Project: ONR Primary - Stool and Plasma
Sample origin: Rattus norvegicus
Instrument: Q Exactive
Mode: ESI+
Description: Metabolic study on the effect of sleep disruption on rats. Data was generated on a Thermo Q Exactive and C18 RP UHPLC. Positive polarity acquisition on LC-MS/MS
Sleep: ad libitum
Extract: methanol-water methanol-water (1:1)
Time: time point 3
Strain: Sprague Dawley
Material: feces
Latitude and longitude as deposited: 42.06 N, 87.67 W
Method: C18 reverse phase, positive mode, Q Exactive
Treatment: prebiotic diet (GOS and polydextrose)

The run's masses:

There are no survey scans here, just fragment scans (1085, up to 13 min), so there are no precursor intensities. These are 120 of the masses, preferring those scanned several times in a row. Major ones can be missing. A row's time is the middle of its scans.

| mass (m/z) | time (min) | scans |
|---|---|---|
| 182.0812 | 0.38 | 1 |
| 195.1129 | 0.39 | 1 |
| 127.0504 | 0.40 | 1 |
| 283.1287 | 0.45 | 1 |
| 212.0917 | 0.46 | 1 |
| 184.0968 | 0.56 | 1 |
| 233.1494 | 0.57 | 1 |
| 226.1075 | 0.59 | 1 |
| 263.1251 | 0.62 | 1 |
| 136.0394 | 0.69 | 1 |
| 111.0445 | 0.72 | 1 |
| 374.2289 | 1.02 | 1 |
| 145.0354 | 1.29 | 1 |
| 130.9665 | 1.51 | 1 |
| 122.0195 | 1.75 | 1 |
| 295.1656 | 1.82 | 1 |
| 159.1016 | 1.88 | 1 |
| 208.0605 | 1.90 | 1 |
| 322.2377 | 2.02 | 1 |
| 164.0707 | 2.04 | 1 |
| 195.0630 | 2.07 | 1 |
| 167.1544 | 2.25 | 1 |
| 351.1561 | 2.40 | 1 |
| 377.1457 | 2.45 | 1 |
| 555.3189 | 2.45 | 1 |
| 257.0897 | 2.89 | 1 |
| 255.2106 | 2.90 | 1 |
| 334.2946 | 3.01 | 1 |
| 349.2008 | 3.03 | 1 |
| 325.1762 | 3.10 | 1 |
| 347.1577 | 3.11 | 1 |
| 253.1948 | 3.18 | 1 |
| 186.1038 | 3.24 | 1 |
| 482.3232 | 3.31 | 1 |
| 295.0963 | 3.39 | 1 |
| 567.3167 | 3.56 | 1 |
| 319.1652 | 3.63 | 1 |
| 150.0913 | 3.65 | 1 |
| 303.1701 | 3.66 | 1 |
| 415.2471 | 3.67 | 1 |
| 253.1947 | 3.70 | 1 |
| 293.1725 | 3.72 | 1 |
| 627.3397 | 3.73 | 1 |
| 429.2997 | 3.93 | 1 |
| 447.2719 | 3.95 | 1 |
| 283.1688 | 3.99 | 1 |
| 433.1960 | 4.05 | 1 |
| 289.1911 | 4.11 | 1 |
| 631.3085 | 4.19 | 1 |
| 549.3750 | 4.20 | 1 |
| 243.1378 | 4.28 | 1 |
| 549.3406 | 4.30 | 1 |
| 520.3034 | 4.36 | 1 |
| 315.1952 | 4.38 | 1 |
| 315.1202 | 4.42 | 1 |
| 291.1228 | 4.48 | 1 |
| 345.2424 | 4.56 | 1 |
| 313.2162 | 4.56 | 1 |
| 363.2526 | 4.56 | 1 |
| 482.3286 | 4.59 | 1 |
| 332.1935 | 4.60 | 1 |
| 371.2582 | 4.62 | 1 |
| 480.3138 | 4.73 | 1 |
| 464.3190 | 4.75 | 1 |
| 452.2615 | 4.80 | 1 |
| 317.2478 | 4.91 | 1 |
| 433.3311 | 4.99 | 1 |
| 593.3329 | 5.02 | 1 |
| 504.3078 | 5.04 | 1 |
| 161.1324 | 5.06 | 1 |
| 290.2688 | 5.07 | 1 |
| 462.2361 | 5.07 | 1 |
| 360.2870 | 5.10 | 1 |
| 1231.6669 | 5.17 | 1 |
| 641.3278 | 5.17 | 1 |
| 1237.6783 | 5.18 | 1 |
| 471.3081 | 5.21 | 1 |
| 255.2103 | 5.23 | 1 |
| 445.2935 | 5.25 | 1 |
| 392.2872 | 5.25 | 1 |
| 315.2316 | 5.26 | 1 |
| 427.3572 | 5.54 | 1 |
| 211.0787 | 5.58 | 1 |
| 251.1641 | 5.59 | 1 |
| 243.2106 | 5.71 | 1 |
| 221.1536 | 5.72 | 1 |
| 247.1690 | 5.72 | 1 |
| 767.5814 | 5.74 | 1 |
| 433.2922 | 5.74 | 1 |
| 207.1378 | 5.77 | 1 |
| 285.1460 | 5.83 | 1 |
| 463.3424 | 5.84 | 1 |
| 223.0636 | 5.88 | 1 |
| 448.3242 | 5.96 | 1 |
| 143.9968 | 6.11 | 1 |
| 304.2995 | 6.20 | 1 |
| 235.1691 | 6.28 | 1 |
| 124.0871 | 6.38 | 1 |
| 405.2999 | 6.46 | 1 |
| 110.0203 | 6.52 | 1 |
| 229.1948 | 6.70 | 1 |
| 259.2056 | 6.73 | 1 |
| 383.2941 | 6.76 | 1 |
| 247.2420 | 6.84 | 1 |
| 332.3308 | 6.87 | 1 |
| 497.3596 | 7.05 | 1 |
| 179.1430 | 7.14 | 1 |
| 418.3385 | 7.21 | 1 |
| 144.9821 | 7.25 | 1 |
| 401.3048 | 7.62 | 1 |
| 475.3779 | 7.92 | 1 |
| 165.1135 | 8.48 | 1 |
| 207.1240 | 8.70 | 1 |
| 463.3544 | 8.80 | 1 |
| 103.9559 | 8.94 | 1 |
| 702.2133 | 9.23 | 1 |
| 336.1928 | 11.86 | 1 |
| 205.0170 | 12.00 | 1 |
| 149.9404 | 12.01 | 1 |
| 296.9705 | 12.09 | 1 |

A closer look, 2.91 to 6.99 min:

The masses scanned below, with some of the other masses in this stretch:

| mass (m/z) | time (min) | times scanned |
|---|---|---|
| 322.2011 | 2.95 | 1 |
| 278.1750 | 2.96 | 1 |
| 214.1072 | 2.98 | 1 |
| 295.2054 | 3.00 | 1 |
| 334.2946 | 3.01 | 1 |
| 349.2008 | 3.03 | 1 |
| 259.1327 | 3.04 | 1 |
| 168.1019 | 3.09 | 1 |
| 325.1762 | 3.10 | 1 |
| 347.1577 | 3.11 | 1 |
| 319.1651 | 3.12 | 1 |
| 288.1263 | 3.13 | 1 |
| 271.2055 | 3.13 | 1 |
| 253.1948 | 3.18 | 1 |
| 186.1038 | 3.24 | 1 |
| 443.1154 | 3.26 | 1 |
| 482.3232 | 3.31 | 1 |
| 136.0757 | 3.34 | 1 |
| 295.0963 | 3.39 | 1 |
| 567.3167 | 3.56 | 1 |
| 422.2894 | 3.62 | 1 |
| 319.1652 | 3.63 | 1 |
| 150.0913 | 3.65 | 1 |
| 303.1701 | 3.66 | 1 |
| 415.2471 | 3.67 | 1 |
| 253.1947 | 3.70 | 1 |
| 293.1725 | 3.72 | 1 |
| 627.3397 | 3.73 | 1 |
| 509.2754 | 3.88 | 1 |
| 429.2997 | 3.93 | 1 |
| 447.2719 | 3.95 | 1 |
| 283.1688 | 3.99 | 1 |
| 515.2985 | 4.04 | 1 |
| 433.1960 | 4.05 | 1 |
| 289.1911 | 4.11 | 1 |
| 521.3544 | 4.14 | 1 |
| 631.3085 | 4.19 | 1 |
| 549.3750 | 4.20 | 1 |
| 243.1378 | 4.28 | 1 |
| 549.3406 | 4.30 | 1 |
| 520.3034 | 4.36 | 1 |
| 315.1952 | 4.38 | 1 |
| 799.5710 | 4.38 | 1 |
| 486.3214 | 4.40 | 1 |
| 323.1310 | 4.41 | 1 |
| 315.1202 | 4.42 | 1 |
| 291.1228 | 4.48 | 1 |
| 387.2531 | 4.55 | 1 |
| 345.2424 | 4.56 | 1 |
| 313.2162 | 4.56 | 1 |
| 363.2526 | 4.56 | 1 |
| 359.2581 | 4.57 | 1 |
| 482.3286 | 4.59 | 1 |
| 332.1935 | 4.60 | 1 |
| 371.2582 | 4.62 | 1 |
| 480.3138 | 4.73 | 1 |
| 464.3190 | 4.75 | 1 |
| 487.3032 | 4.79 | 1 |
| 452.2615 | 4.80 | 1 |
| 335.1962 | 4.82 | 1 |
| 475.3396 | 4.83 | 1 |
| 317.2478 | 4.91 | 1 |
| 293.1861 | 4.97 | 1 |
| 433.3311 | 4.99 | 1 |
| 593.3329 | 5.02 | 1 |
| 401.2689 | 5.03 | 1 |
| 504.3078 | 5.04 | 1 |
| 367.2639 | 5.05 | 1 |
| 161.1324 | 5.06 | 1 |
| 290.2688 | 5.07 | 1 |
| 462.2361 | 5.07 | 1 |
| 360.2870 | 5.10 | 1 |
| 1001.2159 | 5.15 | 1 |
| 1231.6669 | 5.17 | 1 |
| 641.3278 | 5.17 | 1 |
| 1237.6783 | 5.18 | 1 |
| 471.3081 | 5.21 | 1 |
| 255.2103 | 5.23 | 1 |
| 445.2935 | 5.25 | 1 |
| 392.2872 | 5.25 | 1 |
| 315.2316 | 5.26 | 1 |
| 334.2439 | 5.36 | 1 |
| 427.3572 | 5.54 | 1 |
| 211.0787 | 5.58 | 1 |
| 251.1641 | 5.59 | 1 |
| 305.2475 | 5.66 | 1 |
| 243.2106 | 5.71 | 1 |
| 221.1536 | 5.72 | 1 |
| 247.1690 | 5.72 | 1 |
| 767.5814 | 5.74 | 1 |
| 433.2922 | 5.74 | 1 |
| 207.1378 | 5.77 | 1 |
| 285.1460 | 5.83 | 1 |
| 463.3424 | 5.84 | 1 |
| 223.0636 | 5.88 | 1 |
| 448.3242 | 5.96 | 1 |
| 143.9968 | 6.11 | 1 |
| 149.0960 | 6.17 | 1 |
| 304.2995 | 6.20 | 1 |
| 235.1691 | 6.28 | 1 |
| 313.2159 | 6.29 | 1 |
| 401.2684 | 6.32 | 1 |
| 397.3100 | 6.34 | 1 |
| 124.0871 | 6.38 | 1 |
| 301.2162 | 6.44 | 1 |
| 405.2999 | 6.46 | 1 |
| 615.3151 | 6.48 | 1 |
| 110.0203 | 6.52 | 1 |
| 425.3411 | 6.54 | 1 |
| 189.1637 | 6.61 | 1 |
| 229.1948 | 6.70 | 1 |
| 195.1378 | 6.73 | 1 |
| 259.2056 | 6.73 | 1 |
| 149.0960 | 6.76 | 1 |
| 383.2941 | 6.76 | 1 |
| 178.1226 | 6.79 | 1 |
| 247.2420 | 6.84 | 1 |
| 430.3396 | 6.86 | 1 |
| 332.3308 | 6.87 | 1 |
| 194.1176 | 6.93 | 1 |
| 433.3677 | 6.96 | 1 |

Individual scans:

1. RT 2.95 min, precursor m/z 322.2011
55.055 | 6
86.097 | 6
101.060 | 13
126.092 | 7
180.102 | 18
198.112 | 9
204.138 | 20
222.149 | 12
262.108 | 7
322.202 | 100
The ion is C18H28NO4+. (p = 0.97).
Annotated peaks:
  55.055: C4H7+
  86.097: C5H12N+
  101.060: C5H9O2+
  126.092: C7H12NO+
  180.102: C10H14NO2+
  198.112: C10H16NO3+
  204.138: C13H18NO+
  222.149: C13H20NO2+
  322.202: C18H28NO4+ precursor

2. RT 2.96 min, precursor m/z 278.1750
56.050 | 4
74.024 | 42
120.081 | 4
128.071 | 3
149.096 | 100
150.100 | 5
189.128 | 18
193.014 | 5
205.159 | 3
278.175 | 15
The ion is C16H24NO3+. (p = 0.99).
Annotated peaks:
  56.050: C3H6N+
  74.024: C2H4NO2+
  149.096: C10H13O+
  189.128: C13H17O+ (C3H7NO2 lost)
  278.175: C16H24NO3+ precursor

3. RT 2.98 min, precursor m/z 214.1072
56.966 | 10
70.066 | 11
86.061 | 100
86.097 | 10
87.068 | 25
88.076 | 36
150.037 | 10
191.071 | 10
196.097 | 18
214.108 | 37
The ion is C10H16NO4+. (p = 0.93).
Annotated peaks:
  70.066: C4H8N+
  86.061: C4H8NO+
  86.097: C5H12N+
  88.076: C4H10NO+
  196.097: C10H14NO3+ (H2O lost)
  214.108: C10H16NO4+ precursor

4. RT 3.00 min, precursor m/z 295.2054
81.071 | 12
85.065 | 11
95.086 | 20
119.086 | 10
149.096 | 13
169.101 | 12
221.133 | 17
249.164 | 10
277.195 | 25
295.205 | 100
The ion is C21H27O+. (p = 1.00).
Annotated peaks:
  81.071: C6H9+
  85.065: C5H9O+
  95.086: C7H11+
  119.086: C9H11+
  149.096: C10H13O+
  169.101: C13H13+
  221.133: C17H17+ (C4H10O lost)
  249.164: C19H21+ (C2H6O lost)
  277.195: C21H25+ (H2O lost)
  295.205: C21H27O+ precursor
Chance of each structure:
  0.28 dydrogesterone, CC(=O)C1CCC2C3C=CC4=CC(=O)CCC4(C)C3CCC12C as [M+H-H2O]+
  0.11 9-(2-adamantylidene)-3,7-dimethylnona-2,4,6,8-tetraenal, CC(C=C=C1C2CC3CC(C2)CC1C3)=CC=CC(C)=CC=O as [M+H]+
  0.04 2,6,11,15-tetramethylheptadeca-2,4,6,8,10,12,14,16-octaenal, C=CC(C)=CC=CC(C)=CC=CC=C(C)C=CC=C(C)C=O as [M+H]+
  0.57 none of these

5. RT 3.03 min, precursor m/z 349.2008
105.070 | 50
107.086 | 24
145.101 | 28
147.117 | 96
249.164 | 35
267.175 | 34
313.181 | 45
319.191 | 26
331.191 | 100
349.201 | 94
Ion C20H29O5+, likely [M+H]+ of C20H28O5; structure open. (p = 0.87).
Annotated peaks:
  105.070: C8H9+
  107.086: C8H11+
  145.101: C11H13+
  147.117: C11H15+
  249.164: C19H21+
  267.175: C19H23O+
  313.181: C20H25O3+ (2 H2O lost)
  319.191: C19H27O4+ (CH2O lost)
  331.191: C20H27O4+ (H2O lost)
  349.201: C20H29O5+ precursor

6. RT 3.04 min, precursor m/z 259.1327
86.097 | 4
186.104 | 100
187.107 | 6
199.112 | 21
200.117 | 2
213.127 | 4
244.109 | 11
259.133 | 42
The ion is C16H19O3+. (p = 0.99).
Annotated peaks:
  186.104: C13H14O+•
  199.112: C14H15O+ (C2H4O2 lost)
  244.109: C15H16O3+•
  259.133: C16H19O3+ precursor

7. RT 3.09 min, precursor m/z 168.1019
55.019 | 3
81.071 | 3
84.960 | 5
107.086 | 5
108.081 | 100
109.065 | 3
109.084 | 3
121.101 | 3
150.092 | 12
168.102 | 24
The ion is C9H14NO2+. (p = 1.00).
Annotated peaks:
  107.086: C8H11+ (CH3NO2 lost)
  108.081: C7H10N+ (C2H4O2 lost)
  150.092: C9H12NO+ (H2O lost)
  168.102: C9H14NO2+ precursor

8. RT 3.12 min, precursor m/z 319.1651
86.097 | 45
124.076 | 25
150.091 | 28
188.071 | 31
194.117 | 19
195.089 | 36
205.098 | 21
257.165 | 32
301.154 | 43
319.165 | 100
Ion C17H23N2O4+, likely [M+H]+ of C17H22N2O4; structure open. (p = 0.82).
Annotated peaks:
  86.097: C5H12N+
  124.076: C7H10NO+
  150.091: C9H12NO+
  188.071: C11H10NO2+
  195.089: C10H13NO3+•
  205.098: C11H13N2O2+
  257.165: C16H21N2O+ (CH2O3 lost)
  319.165: C17H23N2O4+ precursor
Chance of each structure for C17H22N2O4 [M+H]+:
  0.07 CCC(C)C(NC(Cc1c[nH]c2ccccc12)C(=O)O)C(=O)O
  0.06 CC(C)CC(NC(Cc1c[nH]c2ccccc12)C(=O)O)C(=O)O
  0.04 O=C(O)CCCCCNC(Cc1c[nH]c2ccccc12)C(=O)O
  0.04 O=CN(CCc1c[nH]c2ccc(O)cc12)C(=O)CCCCCO
  0.79 none of these

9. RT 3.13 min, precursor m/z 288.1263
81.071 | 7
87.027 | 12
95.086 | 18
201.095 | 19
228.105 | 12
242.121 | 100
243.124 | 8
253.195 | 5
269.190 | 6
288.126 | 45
The ion is C13H22NO4S+. (p = 0.91).
Annotated peaks:
  81.071: C6H9+
  87.027: C4H7S+
  95.086: C7H11+
  201.095: C10H17O2S+ (C3H5NO2 lost)
  242.121: C12H20NO2S+ (CH2O2 lost)
  288.126: C13H22NO4S+ precursor

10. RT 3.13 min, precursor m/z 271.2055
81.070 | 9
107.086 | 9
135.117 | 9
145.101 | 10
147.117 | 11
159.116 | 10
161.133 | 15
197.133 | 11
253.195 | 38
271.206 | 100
The ion is C19H27O+. (p = 1.00).
Annotated peaks:
  81.070: C6H9+
  107.086: C8H11+
  135.117: C10H15+
  145.101: C11H13+
  147.117: C11H15+
  159.116: C12H15+
  161.133: C12H17+
  197.133: C15H17+ (C4H10O lost)
  253.195: C19H25+ (H2O lost)
  271.206: C19H27O+ precursor

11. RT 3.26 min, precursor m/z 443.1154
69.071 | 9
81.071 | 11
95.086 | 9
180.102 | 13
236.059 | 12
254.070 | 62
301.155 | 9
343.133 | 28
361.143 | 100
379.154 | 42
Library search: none. Candidate ion formulas, none certain: C15H27N2O9S2+ 0.16. Fragments with one fitting formula: 95.086 C7H11+.

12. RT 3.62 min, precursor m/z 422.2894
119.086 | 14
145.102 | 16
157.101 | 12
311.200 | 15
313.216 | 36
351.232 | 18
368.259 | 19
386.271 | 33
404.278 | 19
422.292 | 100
Tentative composition C24H40NO5+. Another ion of the same compound would help confirm this. (p = 0.53).
Annotated peaks:
  119.086: C9H11+
  145.102: C11H13+
  157.101: C12H13+
  313.216: C21H29O2+
  351.232: C24H31O2+
  368.259: C24H34NO2+ (3 H2O lost)
  386.271: C24H36NO3+ (2 H2O lost)
  422.292: C24H40NO5+ precursor

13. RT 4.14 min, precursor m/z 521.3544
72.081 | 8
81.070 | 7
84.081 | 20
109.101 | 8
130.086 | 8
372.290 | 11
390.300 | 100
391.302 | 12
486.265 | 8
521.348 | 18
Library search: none. No confident formula. Fragments with one fitting formula: 130.086 C6H12NO2+, 109.101 C8H13+, 84.081 C5H10N+, 81.070 C6H9+, 72.081 C4H10N+. Possible markers: 84.081 (lysine or pipecolate immonium).

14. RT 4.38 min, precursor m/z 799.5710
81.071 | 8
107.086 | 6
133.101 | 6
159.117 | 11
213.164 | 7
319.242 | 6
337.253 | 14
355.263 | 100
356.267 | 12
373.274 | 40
The ion is C48H79O9+. Another ion of the same compound would help confirm this. (p = 0.93).
Annotated peaks:
  81.071: C6H9+
  107.086: C8H11+
  133.101: C10H13+
  159.117: C12H15+
  213.164: C16H21+
  319.242: C24H31+
  337.253: C24H33O+
  355.263: C24H35O2+
  373.274: C24H37O3+

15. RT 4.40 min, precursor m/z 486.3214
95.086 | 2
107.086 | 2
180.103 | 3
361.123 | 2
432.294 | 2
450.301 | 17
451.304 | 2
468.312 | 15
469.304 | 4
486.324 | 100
The ion is C29H44NO5+. Another ion of the same compound would help confirm this. (p = 0.90).
Annotated peaks:
  95.086: C7H11+
  107.086: C8H11+
  180.103: C10H14NO2+
  450.301: C29H40NO3+ (2 H2O lost)
  468.312: C29H42NO4+ (H2O lost)
  486.324: C29H44NO5+ precursor

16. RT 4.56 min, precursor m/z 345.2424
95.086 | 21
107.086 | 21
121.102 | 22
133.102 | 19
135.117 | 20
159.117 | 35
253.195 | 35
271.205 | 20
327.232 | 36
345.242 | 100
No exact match. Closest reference: 9-acetyl-17-hydroxy-10,14-dimethyl-20-oxahexacyclo[11.9.0.0<2,10>.0<4,9>.0<14, 19>.0<19,21>]docosane, CC(=O)C12CCCCC1CC1C3CC4OC45CC(O)CCC5(C)C3CCC12C ([M+H]+ 387.2894), shifted by -42.0470 (-C3H6). So [M+H]+ of C22H32O3. Treat the relationship as a lead only.
Annotated peaks:
  95.086: C7H11+
  107.086: C8H11+
  121.102: C9H13+
  133.102: C10H13+
  135.117: C10H15+
  159.117: C12H15+
  327.232: C22H31O2+ (H2O lost)
  345.242: C22H33O3+ precursor

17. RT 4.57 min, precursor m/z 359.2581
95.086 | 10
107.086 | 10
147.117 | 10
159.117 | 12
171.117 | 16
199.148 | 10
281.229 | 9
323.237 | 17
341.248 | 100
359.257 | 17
Level 2: C23H38O5 | [M+H-2H2O]+ | CC(CC(=O)O)C1CCC2C3C(O)CC4CC(O)CCC4(C)C3CC(O)C12C.
Annotated peaks:
  107.086: C8H11+
  147.117: C11H15+
  159.117: C12H15+
  171.117: C13H15+
  199.148: C15H19+
  323.237: C23H31O+ (2 H2O lost)
  341.248: C23H33O2+ (H2O lost)
  359.257: C23H35O3+ precursor

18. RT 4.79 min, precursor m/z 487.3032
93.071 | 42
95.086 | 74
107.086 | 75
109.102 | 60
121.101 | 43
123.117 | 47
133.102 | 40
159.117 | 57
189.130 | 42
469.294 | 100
Ion C27H44NaO6+, likely [M+Na]+ of C27H44O6; structure open. (p = 0.98). Likely class: Steroids and steroid derivatives.
Annotated peaks:
  93.071: C7H9+
  95.086: C7H11+
  107.086: C8H11+
  109.102: C8H13+
  121.101: C9H13+
  123.117: C9H15+
  133.102: C10H13+
  159.117: C12H15+
  469.294: C27H42NaO5+ (H2O lost)
Chance of each structure for C27H44O6 [M+Na]+:
  0.44 Ecdysone, CC(C(O)CCC(C)(C)O)C1CCC2(O)C3=CC(=O)C4CC(O)C(O)CC4(C)C3CCC12C
  0.12 Ponasterone A, CC(C)CCC(O)C(C)(O)C1CCC2(O)C3=CC(=O)C4CC(O)C(O)CC4(C)C3CCC12C
  0.10 CC(C)(O)CCC(O)C(C)(O)C1CCC2C3=CC(=O)C4CC(O)C(O)CC4(C)C3CCC21C
  0.09 2-Deoxy-20-hydroxyecdysone, CC(C)(O)CCC(O)C(C)(O)C1CCC2(O)C3=CC(=O)C4CC(O)CCC4(C)C3CCC12C
  0.04 CC(CCC(O)C(C)(C)O)C1CCC2C(=CC3OOCC4=C3CC(O)CC4O)CCCC21C
  0.21 none of these

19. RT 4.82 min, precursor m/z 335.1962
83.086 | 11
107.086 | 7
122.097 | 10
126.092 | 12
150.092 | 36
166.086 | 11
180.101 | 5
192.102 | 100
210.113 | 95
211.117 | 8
Tentative composition C18H27N2O4+. (p = 0.51).
Annotated peaks:
  83.086: C6H11+
  107.086: C8H11+
  122.097: C8H12N+
  126.092: C7H12NO+
  150.092: C9H12NO+
  166.086: C9H12NO2+
  192.102: C11H14NO2+
  210.113: C11H16NO3+

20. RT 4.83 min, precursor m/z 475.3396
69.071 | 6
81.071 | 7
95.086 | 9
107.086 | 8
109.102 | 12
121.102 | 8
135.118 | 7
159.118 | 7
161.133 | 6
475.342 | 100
The ion is C29H47O5+. (p = 0.98).
Annotated peaks:
  69.071: C5H9+
  81.071: C6H9+
  95.086: C7H11+
  107.086: C8H11+
  109.102: C8H13+
  121.102: C9H13+
  135.118: C10H15+
  159.118: C12H15+
  161.133: C12H17+
  475.342: C29H47O5+ precursor

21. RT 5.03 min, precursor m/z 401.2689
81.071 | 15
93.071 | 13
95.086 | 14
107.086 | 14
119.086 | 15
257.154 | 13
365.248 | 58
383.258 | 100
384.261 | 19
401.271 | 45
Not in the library, but it fragments like Digitoxigenin (CC12CCC(O)CC1CCC1C2CCC2(C)C(C3=CC(=O)OC3)CCC12O) offset by +26.0157 = +C2H2. Likely C25H36O4, observed as [M+H]+. The scaffold is a hypothesis.
Annotated peaks:
  81.071: C6H9+
  93.071: C7H9+
  95.086: C7H11+
  107.086: C8H11+
  119.086: C9H11+
  257.154: C17H21O2+
  365.248: C25H33O2+ (2 H2O lost)
  383.258: C25H35O3+ (H2O lost)
  401.271: C25H37O4+ precursor

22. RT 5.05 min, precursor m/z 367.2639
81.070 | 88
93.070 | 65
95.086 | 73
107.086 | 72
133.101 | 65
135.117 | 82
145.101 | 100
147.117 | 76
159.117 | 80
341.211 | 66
Tentative composition C25H35O2+. Another ion of the same compound would help confirm this. (p = 0.66).
Annotated peaks:
  81.070: C6H9+
  93.070: C7H9+
  95.086: C7H11+
  107.086: C8H11+
  133.101: C10H13+
  135.117: C10H15+
  145.101: C11H13+
  147.117: C11H15+
  159.117: C12H15+

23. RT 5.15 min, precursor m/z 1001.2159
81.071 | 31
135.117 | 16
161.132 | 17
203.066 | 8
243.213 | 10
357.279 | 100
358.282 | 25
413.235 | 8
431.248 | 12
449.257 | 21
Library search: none. No confident formula. Fragments with one fitting formula: 135.117 C10H15+, 81.071 C6H9+.

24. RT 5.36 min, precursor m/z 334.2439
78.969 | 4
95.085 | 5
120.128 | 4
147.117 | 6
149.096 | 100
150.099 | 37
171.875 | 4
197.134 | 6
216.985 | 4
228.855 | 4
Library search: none. No confident formula.

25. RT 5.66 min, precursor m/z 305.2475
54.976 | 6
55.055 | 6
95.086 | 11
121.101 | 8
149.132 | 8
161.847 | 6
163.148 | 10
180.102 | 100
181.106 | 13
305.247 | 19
The ion is C20H33O2+. Much of the strong signal is not assigned to this ion.

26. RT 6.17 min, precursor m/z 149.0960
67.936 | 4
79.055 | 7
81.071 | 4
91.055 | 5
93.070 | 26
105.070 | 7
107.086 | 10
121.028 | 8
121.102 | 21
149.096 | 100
The ion is C10H13O+. (p = 1.00).
Annotated peaks:
  79.055: C6H7+ (C4H6O lost)
  81.071: C6H9+ (C4H4O lost)
  91.055: C7H7+ (C3H6O lost)
  93.070: C7H9+ (C3H4O lost)
  105.070: C8H9+ (C2H4O lost)
  107.086: C8H11+ (C2H2O lost)
  121.102: C9H13+ (CO lost)
  149.096: C10H13O+ precursor

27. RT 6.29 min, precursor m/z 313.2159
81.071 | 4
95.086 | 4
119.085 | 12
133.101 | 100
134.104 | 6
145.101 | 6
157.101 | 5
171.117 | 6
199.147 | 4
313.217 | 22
The ion is C21H29O2+. (p = 1.00).
Annotated peaks:
  95.086: C7H11+
  119.085: C9H11+
  133.101: C10H13+
  145.101: C11H13+
  157.101: C12H13+
  171.117: C13H15+
  313.217: C21H29O2+ precursor
Chance of each structure for C21H28O2 [M+H]+:
  0.13 CC(=O)OC1CCC2C3CCc4cc(C)ccc4C3CCC12C
  0.08 CC(=O)OC1CCC2C3CCc4c(C)cccc4C3CCC12C
  0.79 none of these

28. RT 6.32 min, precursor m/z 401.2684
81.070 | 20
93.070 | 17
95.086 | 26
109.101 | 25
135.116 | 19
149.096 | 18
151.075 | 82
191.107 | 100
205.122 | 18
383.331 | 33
Ion C25H37O4+, likely [M+H]+ of C25H36O4; structure open. (p = 0.89).
Annotated peaks:
  81.070: C6H9+
  93.070: C7H9+
  95.086: C7H11+
  109.101: C8H13+
  135.116: C10H15+
  149.096: C10H13O+
  151.075: C9H11O2+
  191.107: C12H15O2+
  205.122: C13H17O2+
Chance of each structure for C25H36O4 [M+H]+:
  0.56 11'-carboxy-gamma-tocotrienol, CC(=CCCC1(C)CCc2cc(O)c(C)c(C)c2O1)CCC=C(C)CCC(=O)O
  0.44 none of these

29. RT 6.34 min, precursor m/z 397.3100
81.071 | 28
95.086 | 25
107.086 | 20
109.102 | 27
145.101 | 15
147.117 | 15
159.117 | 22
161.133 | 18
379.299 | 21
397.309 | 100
The ion is C27H41O2+. (p = 1.00).
Annotated peaks:
  81.071: C6H9+
  95.086: C7H11+
  107.086: C8H11+
  109.102: C8H13+
  145.101: C11H13+
  147.117: C11H15+
  159.117: C12H15+
  161.133: C12H17+
  397.309: C27H41O2+ precursor
Chance of each structure:
  0.22 3beta,7alpha-Dihydroxy-5-cholestenoate, CC(CCCC(C)C1CCC2C3C(O)C=C4CC(O)CCC4(C)C3CCC12C)C(=O)O as [M+H-2H2O]+
  0.04 CC(CCCC(C)C1CCC2C3C=CC4=CC(O)CCC4(C)C3CCC12C)C(=O)O as [M+H-H2O]+
  0.04 3beta,4beta-dihydroxycholest-5-en-26-oate, CC(CCCC(C)C1CCC2C3CC=C4C(O)C(O)CCC4(C)C3CCC12C)C(=O)O as [M+H-2H2O]+
  0.70 none of these

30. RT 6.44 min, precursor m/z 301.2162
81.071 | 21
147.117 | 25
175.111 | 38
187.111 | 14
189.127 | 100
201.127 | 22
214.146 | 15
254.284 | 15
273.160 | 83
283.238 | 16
The ion is C20H29O2+. (p = 0.98).
Annotated peaks:
  81.071: C6H9+
  147.117: C11H15+
  175.111: C12H15O+
  189.127: C13H17O+
  201.127: C14H17O+
Chance of each structure:
  0.06 CCC12CCC(=O)C=C1CCC1C2=CCC2(C)C(O)CCC12 as [M+H]+
  0.03 C=CC1(C)CC(O)C2(C)C3=CCCC(C)(C)C3=CC(=O)C2C1 as [M+H]+
  0.03 CC(C)c1c(O)ccc2c1CCC1C(C)(C)C(O)CC(O)C21C as [M+H-H2O]+
  0.88 none of these

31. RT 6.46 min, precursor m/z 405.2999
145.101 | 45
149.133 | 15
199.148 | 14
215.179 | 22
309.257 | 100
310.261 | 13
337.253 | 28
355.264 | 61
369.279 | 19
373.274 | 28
Putatively methyl (3alpha)-3-hydroxy-12-oxocholan-24-oate (C25H40O4, [M+H]+): COC(=O)CCC(C)C1CCC2C3CCC4CC(O)CCC4(C)C3CC(=O)C12C.
Annotated peaks:
  145.101: C11H13+
  149.133: C11H17+
  199.148: C15H19+
  215.179: C16H23+
  337.253: C24H33O+
  355.264: C24H35O2+
  369.279: C25H37O2+ (2 H2O lost)
  373.274: C24H37O3+ (CH4O lost)

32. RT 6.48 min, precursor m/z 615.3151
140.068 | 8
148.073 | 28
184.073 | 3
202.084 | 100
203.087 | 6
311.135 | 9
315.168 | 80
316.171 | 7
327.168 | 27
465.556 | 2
Ion C33H44N4NaO6+, likely [M+Na]+ of C33H44N4O6; structure open. (p = 0.97).
Annotated peaks:
  140.068: C5H11NNaO2+
  148.073: C7H11NNaO+
  202.084: C10H13NNaO2+
  311.135: C13H19N4O5+
  315.168: C13H23N4O5+
Chance of each structure for C33H44N4O6 [M+Na]+:
  0.14 C=CC1=C(C)C(Cc2[nH]c(CC3=C(CCC(=O)O)C(C)C(=CC4NC(=O)C(C)C4CC)N3)c(CCC(=O)O)c2C)NC1=O
  0.86 none of these

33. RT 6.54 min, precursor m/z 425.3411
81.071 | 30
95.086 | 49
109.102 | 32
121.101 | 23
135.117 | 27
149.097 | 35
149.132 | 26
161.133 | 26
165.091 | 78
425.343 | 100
Ion C29H45O2+, likely [M+H]+ of C29H44O2; structure open. (p = 0.83). Likely class: Prenol lipids.
Annotated peaks:
  81.071: C6H9+
  95.086: C7H11+
  109.102: C8H13+
  121.101: C9H13+
  135.117: C10H15+
  149.097: C10H13O+
  149.132: C11H17+
  161.133: C12H17+
  165.091: C10H13O2+
  425.343: C29H45O2+ precursor
Chance of each structure:
  0.50 alpha-Tocotrienol, CC(C)=CCCC(C)=CCCC(C)=CCCC1(C)CCc2c(C)c(O)c(C)c(C)c2O1 as [M+H]+
  0.07 C=C(CCC=C(C)CCC=C(C)CCC=C(C)C)CCc1c(C)c(O)c(C)c(C)c1O as [M+H]+
  0.05 CC(C)=CCCC(C)=CCCC(C)=CCCC(C)(O)CCc1c(C)c(O)c(C)c(C)c1O as [M+H-H2O]+
  0.04 C=CC(=C(C)CCC=C(C)CCCC(C)C)C1(C)CCc2c(C)c(O)c(C)c(C)c2O1 as [M+H]+
  0.04 CC(C)=CCCC(C)=CCCC(C)=CCCC(C)(O)CCc1c(C)c(C)c(O)c(O)c1C as [M+H-H2O]+
  0.30 none of these

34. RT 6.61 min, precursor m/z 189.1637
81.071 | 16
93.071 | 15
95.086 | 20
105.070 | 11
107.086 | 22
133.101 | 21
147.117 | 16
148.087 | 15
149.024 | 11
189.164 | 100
The ion is C14H21+. (p = 1.00).
Annotated peaks:
  81.071: C6H9+
  93.071: C7H9+ (C7H12 lost)
  95.086: C7H11+ (C7H10 lost)
  105.070: C8H9+ (C6H12 lost)
  107.086: C8H11+ (C6H10 lost)
  133.101: C10H13+ (C4H8 lost)
  147.117: C11H15+ (C3H6 lost)
  189.164: C14H21+ precursor

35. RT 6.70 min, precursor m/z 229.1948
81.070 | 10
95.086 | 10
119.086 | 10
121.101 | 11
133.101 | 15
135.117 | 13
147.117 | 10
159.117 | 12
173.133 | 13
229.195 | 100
The ion is C17H25+. (p = 0.99).
Annotated peaks:
  81.070: C6H9+
  95.086: C7H11+
  119.086: C9H11+
  121.101: C9H13+
  133.101: C10H13+ (C7H12 lost)
  135.117: C10H15+ (C7H10 lost)
  147.117: C11H15+ (C6H10 lost)
  159.117: C12H15+ (C5H10 lost)
  173.133: C13H17+ (C4H8 lost)
  229.195: C17H25+ precursor

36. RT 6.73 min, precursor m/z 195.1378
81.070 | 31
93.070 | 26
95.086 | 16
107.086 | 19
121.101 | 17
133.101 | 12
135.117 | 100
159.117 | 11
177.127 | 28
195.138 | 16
The ion is C12H19O2+. (p = 1.00). Likely class: Lactones.
Annotated peaks:
  81.070: C6H9+
  93.070: C7H9+
  95.086: C7H11+
  107.086: C8H11+ (C4H8O2 lost)
  121.101: C9H13+ (C3H6O2 lost)
  133.101: C10H13+ (C2H6O2 lost)
  135.117: C10H15+ (C2H4O2 lost)
  159.117: C12H15+ (2 H2O lost)
  177.127: C12H17O+ (H2O lost)
  195.138: C12H19O2+ precursor

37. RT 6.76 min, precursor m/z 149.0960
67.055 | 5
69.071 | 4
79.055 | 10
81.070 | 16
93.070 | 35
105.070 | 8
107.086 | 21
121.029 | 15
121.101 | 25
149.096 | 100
The ion is C10H13O+. (p = 1.00).
Annotated peaks:
  67.055: C5H7+ (C5H6O lost)
  69.071: C5H9+ (C5H4O lost)
  79.055: C6H7+ (C4H6O lost)
  81.070: C6H9+ (C4H4O lost)
  93.070: C7H9+ (C3H4O lost)
  105.070: C8H9+ (C2H4O lost)
  107.086: C8H11+ (C2H2O lost)
  121.101: C9H13+ (CO lost)
  149.096: C10H13O+ precursor
Chance of each structure for C10H12O [M+H]+:
  0.09 Mesitaldehyde, Cc1cc(C)c(C=O)c(C)c1
  0.03 Cuminaldehyde, CC(C)c1ccc(C=O)cc1
  0.03 2,4,5-trimethylbenzaldehyde, Cc1cc(C)c(C=O)cc1C
  0.85 none of these

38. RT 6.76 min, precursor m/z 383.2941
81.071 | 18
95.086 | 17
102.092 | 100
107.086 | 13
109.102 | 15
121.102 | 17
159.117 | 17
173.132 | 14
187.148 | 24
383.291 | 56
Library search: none. No confident formula. Fragments with one fitting formula: 173.132 C13H17+, 159.117 C12H15+, 121.102 C9H13+, 109.102 C8H13+, 107.086 C8H11+, 102.092 C5H12NO+, 95.086 C7H11+.

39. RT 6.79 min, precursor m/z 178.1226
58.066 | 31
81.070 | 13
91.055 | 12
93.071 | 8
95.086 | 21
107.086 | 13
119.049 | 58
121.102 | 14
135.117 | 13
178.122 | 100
The ion is C11H16NO+. (p = 0.98).
Annotated peaks:
  58.066: C3H8N+
  81.070: C6H9+ (C5H7NO lost)
  91.055: C7H7+ (C4H9NO lost)
  93.071: C7H9+ (C4H7NO lost)
  95.086: C7H11+ (C4H5NO lost)
  107.086: C8H11+ (C3H5NO lost)
  119.049: C8H7O+ (C3H9N lost)
  121.102: C9H13+ (C2H3NO lost)
  135.117: C10H15+ (HNCO lost)
  178.122: C11H16NO+ precursor
Chance of each structure for C11H16NO [M]+:
  0.21 (2-formylphenyl)methyl-trimethylazanium, C[N+](C)(C)Cc1ccccc1C=O
  0.16 trimethyl(phenacyl)azanium, C[N+](C)(C)CC(=O)c1ccccc1
  0.11 (4-formylphenyl)methyl-trimethylazanium, C[N+](C)(C)Cc1ccc(C=O)cc1
  0.08 (3-formylphenyl)methyl-trimethylazanium, C[N+](C)(C)Cc1cccc(C=O)c1
  0.44 none of these

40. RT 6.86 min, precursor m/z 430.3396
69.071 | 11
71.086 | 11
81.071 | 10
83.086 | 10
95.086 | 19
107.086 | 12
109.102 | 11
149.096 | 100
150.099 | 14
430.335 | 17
Tentative composition C28H45O3+. The selected precursor is its M+1 isotope peak. (p = 0.80)

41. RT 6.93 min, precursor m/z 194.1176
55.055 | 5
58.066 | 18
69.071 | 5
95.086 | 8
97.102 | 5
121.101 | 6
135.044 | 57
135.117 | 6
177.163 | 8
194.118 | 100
The ion is C11H16NO2+. (p = 1.00).
Annotated peaks:
  55.055: C4H7+
  58.066: C3H8N+
  69.071: C5H9+
  95.086: C7H11+ (C4H5NO2 lost)
  97.102: C7H13+ (C4H3NO2 lost)
  121.101: C9H13+ (C2H3NO2 lost)
  135.044: C8H7O2+ (C3H9N lost)
  135.117: C10H15+ (CHNO2 lost)
  194.118: C11H16NO2+ precursor

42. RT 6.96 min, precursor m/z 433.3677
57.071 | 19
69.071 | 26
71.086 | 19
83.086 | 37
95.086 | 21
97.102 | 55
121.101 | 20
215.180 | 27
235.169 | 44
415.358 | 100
Tentative composition C28H49O3+. (p = 0.74).
Annotated peaks:
  57.071: C4H9+
  69.071: C5H9+
  71.086: C5H11+
  83.086: C6H11+
  95.086: C7H11+
  97.102: C7H13+
  121.101: C9H13+
  215.180: C16H23+
  235.169: C15H23O2+
  415.358: C28H47O2+ (H2O lost)

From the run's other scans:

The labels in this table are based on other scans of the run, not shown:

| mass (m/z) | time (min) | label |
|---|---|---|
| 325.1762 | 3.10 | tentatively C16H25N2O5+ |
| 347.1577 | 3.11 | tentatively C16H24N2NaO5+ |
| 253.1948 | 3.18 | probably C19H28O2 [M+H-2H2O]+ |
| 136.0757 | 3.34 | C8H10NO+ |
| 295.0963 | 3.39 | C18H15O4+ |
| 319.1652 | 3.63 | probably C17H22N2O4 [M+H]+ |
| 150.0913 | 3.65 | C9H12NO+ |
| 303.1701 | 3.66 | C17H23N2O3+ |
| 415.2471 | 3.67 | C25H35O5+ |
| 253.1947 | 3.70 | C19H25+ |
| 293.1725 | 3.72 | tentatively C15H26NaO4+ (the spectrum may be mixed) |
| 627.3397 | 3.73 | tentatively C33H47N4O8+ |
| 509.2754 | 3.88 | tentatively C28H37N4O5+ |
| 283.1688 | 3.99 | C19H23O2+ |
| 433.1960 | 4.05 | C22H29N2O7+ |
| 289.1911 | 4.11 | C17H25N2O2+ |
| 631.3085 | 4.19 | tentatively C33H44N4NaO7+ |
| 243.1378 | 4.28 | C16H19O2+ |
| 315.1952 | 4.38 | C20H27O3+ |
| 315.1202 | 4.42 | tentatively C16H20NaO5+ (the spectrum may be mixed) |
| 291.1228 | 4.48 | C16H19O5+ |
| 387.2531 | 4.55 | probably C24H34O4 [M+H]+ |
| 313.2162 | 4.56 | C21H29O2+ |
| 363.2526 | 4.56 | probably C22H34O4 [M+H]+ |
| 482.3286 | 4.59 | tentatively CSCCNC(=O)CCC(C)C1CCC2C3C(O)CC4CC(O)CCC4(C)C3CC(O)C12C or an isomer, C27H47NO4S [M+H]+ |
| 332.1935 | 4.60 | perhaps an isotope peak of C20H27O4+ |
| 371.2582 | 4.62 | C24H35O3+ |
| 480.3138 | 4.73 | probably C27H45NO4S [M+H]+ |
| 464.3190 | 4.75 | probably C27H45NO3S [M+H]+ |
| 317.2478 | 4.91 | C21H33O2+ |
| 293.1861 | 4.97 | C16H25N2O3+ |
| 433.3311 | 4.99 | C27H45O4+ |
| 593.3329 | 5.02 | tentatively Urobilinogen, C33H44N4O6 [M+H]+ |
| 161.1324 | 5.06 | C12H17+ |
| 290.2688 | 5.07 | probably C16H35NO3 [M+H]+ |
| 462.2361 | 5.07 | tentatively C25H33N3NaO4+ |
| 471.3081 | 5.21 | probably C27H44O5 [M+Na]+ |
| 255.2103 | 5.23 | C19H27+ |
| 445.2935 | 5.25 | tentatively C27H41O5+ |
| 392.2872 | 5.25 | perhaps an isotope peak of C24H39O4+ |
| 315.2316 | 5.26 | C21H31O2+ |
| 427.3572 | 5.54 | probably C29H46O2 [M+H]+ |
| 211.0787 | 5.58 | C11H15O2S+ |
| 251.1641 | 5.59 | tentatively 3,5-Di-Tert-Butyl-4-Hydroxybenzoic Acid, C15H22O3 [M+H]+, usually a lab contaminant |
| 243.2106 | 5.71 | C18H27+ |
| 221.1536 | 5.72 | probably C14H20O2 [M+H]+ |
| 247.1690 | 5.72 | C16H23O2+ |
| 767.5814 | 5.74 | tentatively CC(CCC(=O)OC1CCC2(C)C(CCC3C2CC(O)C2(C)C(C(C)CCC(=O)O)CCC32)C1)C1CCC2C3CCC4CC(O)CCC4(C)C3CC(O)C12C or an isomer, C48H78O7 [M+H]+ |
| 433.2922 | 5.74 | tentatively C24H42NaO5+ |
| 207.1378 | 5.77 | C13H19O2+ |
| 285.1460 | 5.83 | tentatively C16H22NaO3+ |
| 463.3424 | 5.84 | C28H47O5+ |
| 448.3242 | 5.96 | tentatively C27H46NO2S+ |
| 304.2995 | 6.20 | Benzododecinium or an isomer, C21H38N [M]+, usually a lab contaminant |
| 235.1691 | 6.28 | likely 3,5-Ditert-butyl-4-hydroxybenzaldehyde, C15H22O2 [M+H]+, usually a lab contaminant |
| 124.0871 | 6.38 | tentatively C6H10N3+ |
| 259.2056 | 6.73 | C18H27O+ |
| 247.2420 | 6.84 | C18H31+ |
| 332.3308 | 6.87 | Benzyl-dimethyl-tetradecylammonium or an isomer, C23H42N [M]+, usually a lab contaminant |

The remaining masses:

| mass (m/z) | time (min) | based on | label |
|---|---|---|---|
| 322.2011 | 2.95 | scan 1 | C18H28NO4+ |
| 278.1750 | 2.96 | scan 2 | C16H24NO3+ |
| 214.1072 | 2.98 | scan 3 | C10H16NO4+ |
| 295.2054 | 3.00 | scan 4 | C21H27O+ |
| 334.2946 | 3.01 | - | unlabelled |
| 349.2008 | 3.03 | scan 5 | probably C20H28O5 [M+H]+ |
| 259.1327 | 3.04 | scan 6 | C16H19O3+ |
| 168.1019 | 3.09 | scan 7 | C9H14NO2+ |
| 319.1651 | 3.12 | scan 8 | probably C17H22N2O4 [M+H]+ |
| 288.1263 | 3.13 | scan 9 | C13H22NO4S+ |
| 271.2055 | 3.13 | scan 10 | C19H27O+ |
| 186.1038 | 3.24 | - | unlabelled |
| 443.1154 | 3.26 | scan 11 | unlabelled |
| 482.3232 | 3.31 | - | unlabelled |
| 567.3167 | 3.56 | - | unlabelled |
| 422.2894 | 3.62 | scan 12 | tentatively C24H40NO5+ |
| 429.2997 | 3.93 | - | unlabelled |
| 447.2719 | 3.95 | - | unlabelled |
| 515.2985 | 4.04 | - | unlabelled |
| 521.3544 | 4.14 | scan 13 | unlabelled |
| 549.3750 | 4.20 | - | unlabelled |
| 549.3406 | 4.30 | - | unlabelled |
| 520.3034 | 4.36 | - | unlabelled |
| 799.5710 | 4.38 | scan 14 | probably C48H79O9+ |
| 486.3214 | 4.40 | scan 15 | probably C29H44NO5+ |
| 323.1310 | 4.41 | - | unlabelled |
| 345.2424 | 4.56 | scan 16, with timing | probably [M+H-H2O]+ of the molecule that gives 363.2526 (C22H34O4) |
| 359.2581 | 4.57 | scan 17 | putatively CC(CC(=O)O)C1CCC2C3C(O)CC4CC(O)CCC4(C)C3CC(O)C12C, C23H38O5 [M+H-2H2O]+ |
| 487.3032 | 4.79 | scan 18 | probably C27H44O6 [M+Na]+ |
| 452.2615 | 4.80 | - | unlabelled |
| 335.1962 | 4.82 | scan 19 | tentatively C18H27N2O4+ |
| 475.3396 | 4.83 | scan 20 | C29H47O5+ |
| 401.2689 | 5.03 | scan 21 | probably C25H36O4 [M+H]+ |
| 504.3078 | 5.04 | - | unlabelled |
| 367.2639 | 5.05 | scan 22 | tentatively C25H35O2+ |
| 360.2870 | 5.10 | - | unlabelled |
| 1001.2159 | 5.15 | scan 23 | unlabelled |
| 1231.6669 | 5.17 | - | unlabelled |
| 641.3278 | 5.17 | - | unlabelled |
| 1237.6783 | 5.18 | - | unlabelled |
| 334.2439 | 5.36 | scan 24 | unlabelled |
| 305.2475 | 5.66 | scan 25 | probably C20H33O2+ (the spectrum may be mixed) |
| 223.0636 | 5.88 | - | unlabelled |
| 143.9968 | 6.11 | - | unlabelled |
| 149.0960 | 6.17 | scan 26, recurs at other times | C10H13O+ (perhaps background, or a peak's tail) |
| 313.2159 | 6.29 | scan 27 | C21H29O2+ |
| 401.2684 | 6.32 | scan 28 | probably C25H36O4 [M+H]+ |
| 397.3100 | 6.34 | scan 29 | C27H41O2+ |
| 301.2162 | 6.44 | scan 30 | C20H29O2+ |
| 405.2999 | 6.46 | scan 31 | putatively methyl (3alpha)-3-hydroxy-12-oxocholan-24-oate, C25H40O4 [M+H]+ |
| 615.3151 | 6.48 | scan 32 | probably C33H44N4O6 [M+Na]+ |
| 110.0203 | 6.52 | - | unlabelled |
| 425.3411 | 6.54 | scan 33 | probably C29H44O2 [M+H]+ |
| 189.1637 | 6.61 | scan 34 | C14H21+ |
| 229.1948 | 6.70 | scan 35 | C17H25+ |
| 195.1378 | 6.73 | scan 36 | C12H19O2+ |
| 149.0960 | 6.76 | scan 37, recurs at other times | C10H13O+ (perhaps background, or a peak's tail) |
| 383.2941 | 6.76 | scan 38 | unlabelled |
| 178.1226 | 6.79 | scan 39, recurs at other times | C11H16NO+ (perhaps background, or a peak's tail) |
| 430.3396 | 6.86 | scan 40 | perhaps an isotope peak of C28H45O3+ |
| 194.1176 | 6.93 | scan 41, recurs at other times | C11H16NO2+ (perhaps background, or a peak's tail) |
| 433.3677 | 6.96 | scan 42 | tentatively C28H49O3+ |

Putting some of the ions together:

- At 4.56 min, 2 masses probably come from one molecule, C22H34O4: 363.2526 [M+H]+ and 345.2424 [M+H-H2O]+.